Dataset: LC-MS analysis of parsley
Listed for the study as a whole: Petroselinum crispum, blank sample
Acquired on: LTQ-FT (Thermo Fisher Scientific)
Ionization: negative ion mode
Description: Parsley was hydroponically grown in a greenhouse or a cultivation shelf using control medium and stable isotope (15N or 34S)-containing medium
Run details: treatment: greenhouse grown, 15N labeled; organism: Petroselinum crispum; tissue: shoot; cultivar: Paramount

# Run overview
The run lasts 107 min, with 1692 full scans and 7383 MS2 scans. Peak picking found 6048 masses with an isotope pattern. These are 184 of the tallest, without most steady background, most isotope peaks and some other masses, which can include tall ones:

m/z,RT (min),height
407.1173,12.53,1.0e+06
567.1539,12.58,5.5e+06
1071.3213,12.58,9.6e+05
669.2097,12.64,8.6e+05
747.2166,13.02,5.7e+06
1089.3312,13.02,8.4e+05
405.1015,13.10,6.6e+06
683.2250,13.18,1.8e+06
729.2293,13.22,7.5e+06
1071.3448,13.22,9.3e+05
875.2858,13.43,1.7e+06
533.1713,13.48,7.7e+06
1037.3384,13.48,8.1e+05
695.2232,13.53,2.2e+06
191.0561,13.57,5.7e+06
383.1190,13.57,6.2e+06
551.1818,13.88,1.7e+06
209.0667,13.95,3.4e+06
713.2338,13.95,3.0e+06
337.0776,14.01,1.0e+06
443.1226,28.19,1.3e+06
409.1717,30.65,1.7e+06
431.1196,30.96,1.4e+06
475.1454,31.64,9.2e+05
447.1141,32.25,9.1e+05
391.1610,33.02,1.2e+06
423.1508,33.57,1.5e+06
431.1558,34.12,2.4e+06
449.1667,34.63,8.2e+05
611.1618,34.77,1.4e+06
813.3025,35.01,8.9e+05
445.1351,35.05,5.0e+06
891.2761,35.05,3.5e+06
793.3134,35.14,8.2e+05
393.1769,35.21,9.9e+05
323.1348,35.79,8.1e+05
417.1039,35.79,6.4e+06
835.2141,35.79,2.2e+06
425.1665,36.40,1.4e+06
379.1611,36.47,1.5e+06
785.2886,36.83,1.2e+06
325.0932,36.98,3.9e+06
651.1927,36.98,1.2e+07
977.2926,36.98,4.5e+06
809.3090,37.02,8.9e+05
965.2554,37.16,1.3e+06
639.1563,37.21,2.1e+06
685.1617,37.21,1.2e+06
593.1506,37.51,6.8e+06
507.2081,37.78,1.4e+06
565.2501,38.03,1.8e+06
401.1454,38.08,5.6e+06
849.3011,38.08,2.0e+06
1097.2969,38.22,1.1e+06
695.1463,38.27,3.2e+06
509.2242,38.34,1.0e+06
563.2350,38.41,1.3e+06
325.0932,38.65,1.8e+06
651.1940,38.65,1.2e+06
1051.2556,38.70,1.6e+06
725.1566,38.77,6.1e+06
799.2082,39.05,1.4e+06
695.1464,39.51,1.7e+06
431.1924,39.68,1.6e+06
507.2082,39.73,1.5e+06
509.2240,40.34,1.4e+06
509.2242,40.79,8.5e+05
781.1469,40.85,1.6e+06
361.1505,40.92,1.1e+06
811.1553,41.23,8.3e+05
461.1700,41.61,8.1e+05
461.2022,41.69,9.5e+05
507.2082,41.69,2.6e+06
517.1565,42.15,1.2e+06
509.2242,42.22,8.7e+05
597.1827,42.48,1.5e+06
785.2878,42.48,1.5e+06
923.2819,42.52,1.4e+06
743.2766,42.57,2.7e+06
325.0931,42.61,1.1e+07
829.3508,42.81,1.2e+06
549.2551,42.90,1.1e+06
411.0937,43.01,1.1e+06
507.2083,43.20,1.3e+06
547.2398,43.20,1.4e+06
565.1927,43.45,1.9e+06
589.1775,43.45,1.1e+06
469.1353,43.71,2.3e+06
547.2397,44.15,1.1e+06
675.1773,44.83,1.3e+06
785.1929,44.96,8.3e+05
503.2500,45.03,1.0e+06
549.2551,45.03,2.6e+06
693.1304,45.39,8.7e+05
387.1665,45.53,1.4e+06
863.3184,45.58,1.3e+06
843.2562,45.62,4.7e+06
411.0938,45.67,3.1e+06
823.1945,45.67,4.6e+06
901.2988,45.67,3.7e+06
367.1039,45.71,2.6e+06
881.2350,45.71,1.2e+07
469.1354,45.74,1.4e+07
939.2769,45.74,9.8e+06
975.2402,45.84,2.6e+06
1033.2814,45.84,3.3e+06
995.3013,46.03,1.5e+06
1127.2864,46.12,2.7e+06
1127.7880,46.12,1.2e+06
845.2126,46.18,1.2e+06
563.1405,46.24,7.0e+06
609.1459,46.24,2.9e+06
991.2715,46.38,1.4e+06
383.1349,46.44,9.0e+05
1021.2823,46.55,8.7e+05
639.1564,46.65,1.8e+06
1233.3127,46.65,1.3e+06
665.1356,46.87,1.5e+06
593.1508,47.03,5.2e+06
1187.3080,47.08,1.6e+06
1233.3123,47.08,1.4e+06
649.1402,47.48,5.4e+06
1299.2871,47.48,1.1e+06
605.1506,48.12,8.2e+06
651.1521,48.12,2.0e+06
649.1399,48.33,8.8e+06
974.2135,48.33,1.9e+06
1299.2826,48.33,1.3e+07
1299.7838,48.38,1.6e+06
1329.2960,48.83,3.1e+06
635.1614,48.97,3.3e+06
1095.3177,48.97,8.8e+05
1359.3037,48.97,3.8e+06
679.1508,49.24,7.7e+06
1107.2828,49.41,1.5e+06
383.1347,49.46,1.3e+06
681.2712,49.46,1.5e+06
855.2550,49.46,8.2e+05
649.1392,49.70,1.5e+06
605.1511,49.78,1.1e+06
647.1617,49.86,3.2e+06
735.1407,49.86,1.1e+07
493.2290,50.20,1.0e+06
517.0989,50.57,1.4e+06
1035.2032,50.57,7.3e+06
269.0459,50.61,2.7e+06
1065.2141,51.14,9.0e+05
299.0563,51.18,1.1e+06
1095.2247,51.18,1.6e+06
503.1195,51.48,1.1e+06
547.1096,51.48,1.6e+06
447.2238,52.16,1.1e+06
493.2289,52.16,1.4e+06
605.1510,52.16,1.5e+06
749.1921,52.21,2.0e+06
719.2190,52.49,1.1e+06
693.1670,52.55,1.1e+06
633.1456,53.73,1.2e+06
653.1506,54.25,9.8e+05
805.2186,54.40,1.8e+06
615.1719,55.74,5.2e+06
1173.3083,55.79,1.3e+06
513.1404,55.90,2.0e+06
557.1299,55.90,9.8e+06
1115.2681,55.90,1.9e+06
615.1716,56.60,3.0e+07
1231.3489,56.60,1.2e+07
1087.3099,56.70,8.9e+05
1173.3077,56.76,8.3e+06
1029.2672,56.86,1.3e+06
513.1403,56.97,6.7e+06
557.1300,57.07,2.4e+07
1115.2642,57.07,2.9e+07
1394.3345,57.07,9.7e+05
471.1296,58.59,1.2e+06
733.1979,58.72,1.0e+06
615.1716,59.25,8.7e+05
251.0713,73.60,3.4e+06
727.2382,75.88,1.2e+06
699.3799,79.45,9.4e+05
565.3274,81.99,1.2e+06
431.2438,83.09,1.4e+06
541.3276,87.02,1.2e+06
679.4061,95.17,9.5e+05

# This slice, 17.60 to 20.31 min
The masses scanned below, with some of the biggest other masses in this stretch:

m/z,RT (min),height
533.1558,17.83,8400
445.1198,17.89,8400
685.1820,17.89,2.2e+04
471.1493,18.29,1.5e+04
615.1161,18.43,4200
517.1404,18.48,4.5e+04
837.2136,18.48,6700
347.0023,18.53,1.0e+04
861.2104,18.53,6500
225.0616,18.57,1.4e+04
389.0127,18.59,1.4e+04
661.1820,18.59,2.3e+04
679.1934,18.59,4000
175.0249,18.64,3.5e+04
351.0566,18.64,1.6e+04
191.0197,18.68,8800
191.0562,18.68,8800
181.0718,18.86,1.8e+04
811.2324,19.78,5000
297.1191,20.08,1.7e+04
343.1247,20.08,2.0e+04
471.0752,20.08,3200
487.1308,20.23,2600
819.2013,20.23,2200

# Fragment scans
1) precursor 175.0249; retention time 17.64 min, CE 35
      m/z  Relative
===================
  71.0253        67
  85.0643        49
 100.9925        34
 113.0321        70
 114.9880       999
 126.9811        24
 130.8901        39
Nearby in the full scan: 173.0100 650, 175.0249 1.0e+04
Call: Best ion formula, uncertain: C6H7O6-. A better scan would help confirm this. Much of the strong signal is not assigned to this ion.

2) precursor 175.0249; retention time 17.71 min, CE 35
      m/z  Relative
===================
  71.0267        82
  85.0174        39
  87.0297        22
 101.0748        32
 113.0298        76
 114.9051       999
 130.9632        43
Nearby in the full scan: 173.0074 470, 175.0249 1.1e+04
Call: Best ion formula, uncertain: C6H7O6-. A better scan would help confirm this. Much of the strong signal is not assigned to this ion.

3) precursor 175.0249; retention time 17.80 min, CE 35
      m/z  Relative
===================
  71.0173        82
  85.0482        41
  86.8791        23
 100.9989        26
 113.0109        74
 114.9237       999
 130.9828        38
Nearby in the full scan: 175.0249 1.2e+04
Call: Likely inorganic or metal-containing ion. A better scan would help confirm this.

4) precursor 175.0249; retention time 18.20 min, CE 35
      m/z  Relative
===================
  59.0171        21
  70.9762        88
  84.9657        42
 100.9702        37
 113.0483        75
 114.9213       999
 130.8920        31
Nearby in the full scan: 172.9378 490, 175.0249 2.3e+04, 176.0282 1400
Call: Best ion formula, uncertain: C6H7O6-. Much of the strong signal is not assigned to this ion.

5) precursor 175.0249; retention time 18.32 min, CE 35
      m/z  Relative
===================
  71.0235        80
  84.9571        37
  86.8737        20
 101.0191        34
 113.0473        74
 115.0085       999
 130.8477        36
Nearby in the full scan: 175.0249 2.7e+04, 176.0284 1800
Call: Tentatively Ascorbic acid, O=C1OC(C(O)CO)C(O)=C1O (C6H8O6, [M-H]-). Much of the strong signal is not assigned to this ion.

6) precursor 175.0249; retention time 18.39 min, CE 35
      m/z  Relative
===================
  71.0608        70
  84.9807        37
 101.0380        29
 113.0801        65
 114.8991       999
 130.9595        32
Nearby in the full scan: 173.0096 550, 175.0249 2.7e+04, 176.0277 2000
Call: Composition C6H7O6-; not identified further. A better scan would help confirm this. Much of the strong signal is not assigned to this ion.

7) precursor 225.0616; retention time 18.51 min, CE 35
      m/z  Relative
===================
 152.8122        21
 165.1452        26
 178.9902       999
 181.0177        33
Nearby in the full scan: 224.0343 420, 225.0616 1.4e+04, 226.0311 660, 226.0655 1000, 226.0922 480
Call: Best ion formula, uncertain: C7H13O8-. Another ion of the same compound would help confirm this. Much of the strong signal is not assigned to this ion.

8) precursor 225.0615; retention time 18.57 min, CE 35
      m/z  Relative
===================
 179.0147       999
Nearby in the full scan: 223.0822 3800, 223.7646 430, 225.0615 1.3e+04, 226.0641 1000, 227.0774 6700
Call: Best ion formula, uncertain: C7H13O8-. Much of the strong signal is not assigned to this ion.

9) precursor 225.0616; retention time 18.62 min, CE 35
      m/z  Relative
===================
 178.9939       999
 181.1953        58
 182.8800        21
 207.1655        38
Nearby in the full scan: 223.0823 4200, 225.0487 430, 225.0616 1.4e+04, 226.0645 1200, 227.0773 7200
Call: Best ion formula, uncertain: C7H13O8-. A better scan would help confirm this. Much of the strong signal is not assigned to this ion.

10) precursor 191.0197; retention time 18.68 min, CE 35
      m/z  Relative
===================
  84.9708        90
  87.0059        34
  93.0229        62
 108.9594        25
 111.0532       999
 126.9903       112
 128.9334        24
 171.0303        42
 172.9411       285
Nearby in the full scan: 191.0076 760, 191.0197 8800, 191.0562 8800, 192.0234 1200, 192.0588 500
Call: Best ion formula, uncertain: C6H7O7-. A better scan would help confirm this. Much of the strong signal is not assigned to this ion. The spectrum may be mixed.

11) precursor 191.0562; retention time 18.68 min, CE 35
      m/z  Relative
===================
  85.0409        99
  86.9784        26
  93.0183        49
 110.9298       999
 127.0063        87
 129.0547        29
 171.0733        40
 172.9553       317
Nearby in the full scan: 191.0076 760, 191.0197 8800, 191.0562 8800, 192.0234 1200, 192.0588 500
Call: Best ion formula, uncertain: C7H11O6-. A better scan would help confirm this. Much of the strong signal is not assigned to this ion. The spectrum may be mixed.

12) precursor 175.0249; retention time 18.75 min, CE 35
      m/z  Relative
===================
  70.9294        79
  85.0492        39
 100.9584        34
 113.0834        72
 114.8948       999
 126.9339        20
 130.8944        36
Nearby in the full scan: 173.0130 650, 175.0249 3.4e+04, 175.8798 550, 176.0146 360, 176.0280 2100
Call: Best ion formula, uncertain: C6H7O6-. Much of the strong signal is not assigned to this ion.

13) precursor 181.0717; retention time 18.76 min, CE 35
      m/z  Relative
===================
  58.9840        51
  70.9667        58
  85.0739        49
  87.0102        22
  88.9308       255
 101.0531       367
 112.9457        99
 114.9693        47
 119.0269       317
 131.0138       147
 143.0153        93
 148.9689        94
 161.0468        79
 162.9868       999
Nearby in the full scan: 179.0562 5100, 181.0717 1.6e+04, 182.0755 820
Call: Best ion formula, uncertain: C6H13O6-. Much of the strong signal is not assigned to this ion.

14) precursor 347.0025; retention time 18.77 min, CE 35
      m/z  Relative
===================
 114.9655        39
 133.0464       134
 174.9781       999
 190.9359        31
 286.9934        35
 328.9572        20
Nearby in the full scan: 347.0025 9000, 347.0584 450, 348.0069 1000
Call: Likely inorganic or metal-containing ion. A better scan would help confirm this.

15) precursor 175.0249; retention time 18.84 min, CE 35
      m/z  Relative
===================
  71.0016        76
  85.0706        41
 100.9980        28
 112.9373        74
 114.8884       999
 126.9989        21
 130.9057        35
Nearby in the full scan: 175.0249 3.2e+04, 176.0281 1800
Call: Best ion formula, uncertain: C6H7O6-. Much of the strong signal is not assigned to this ion.

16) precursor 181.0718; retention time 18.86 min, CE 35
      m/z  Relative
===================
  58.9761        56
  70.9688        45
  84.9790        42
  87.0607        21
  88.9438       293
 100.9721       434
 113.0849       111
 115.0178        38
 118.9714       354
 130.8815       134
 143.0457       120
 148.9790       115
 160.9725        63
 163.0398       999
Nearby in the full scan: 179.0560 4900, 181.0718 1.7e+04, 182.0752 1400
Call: Best ion formula, uncertain: C6H13O6-. A better scan would help confirm this. Much of the strong signal is not assigned to this ion.

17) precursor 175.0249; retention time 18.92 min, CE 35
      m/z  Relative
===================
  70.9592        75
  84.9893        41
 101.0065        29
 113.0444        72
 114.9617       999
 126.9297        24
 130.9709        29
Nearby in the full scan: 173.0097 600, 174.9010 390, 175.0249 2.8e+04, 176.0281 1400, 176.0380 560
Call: Best ion formula, uncertain: C6H7O6-. Much of the strong signal is not assigned to this ion.

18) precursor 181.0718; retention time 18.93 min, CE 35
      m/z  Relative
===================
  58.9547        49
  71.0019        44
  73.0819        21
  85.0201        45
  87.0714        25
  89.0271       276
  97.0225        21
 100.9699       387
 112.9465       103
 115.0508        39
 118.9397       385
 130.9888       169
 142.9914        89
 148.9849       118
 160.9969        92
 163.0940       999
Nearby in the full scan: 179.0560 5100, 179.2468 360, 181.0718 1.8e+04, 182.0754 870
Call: Best ion formula, uncertain: C6H13O6-. Much of the strong signal is not assigned to this ion.

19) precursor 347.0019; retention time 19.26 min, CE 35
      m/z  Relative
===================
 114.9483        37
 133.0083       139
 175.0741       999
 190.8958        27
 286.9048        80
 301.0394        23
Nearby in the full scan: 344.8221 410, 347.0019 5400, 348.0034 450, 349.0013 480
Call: Likely inorganic or metal-containing ion. A better scan would help confirm this.

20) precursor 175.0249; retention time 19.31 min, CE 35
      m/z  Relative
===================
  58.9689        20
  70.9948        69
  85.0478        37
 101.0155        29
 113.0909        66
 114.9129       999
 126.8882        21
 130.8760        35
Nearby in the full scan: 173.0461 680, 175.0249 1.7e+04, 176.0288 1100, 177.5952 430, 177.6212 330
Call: Likely inorganic or metal-containing ion.

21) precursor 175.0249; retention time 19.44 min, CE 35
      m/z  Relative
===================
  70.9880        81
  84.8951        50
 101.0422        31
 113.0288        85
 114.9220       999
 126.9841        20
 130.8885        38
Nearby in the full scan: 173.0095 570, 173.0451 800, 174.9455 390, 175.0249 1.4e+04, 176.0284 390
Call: Best ion formula, uncertain: C6H7O6-. Much of the strong signal is not assigned to this ion.

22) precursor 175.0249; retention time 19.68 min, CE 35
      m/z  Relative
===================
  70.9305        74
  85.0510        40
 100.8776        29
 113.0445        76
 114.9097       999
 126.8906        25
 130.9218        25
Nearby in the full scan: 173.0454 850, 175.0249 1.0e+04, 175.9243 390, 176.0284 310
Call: Best ion formula, uncertain: C6H7O6-. A better scan would help confirm this. Much of the strong signal is not assigned to this ion.

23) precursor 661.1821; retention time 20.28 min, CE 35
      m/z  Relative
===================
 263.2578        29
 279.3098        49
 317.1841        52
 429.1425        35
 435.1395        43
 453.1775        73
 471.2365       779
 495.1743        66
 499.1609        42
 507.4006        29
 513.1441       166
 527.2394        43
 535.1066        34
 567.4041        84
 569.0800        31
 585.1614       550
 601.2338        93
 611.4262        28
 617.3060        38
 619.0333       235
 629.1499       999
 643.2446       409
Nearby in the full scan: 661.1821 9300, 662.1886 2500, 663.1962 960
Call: Best ion formula, uncertain: C24H37O21-. Another ion of the same compound would help confirm this. Much of the strong signal is not assigned to this ion.

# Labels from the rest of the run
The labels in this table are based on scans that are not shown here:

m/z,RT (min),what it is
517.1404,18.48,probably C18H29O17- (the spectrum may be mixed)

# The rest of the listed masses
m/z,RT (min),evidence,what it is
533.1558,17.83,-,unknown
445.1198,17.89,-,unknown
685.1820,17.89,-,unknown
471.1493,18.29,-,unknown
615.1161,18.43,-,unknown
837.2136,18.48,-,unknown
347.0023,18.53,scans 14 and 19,probably an inorganic or metal-containing ion
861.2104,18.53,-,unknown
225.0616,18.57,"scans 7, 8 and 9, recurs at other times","tentatively C7H13O8- (the spectrum may be mixed) (perhaps background, or a peak's tail)"
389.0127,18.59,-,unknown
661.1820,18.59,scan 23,tentatively C24H37O21- (the spectrum may be mixed)
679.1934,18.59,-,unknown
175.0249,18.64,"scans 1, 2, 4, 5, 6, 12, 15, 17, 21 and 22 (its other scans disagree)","tentatively Ascorbic acid, C6H8O6 [M-H]- (the spectrum may be mixed)"
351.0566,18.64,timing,probably [2M-H]- of the molecule that gives 175.0249 (tentatively Ascorbic acid)
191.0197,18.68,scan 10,tentatively C6H7O7- (the spectrum may be mixed)
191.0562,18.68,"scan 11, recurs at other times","tentatively C7H11O6- (the spectrum may be mixed) (perhaps background, or a peak's tail)"
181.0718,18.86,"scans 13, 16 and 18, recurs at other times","tentatively C6H13O6- (the spectrum may be mixed) (perhaps background, or a peak's tail)"
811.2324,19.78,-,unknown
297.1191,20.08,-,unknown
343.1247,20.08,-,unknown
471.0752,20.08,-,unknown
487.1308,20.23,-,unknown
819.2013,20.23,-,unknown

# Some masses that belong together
- At 18.64 min, 2 masses probably come from one molecule, tentatively Ascorbic acid (C6H8O6): 175.0249 [M-H]- and 351.0566 [2M-H]-.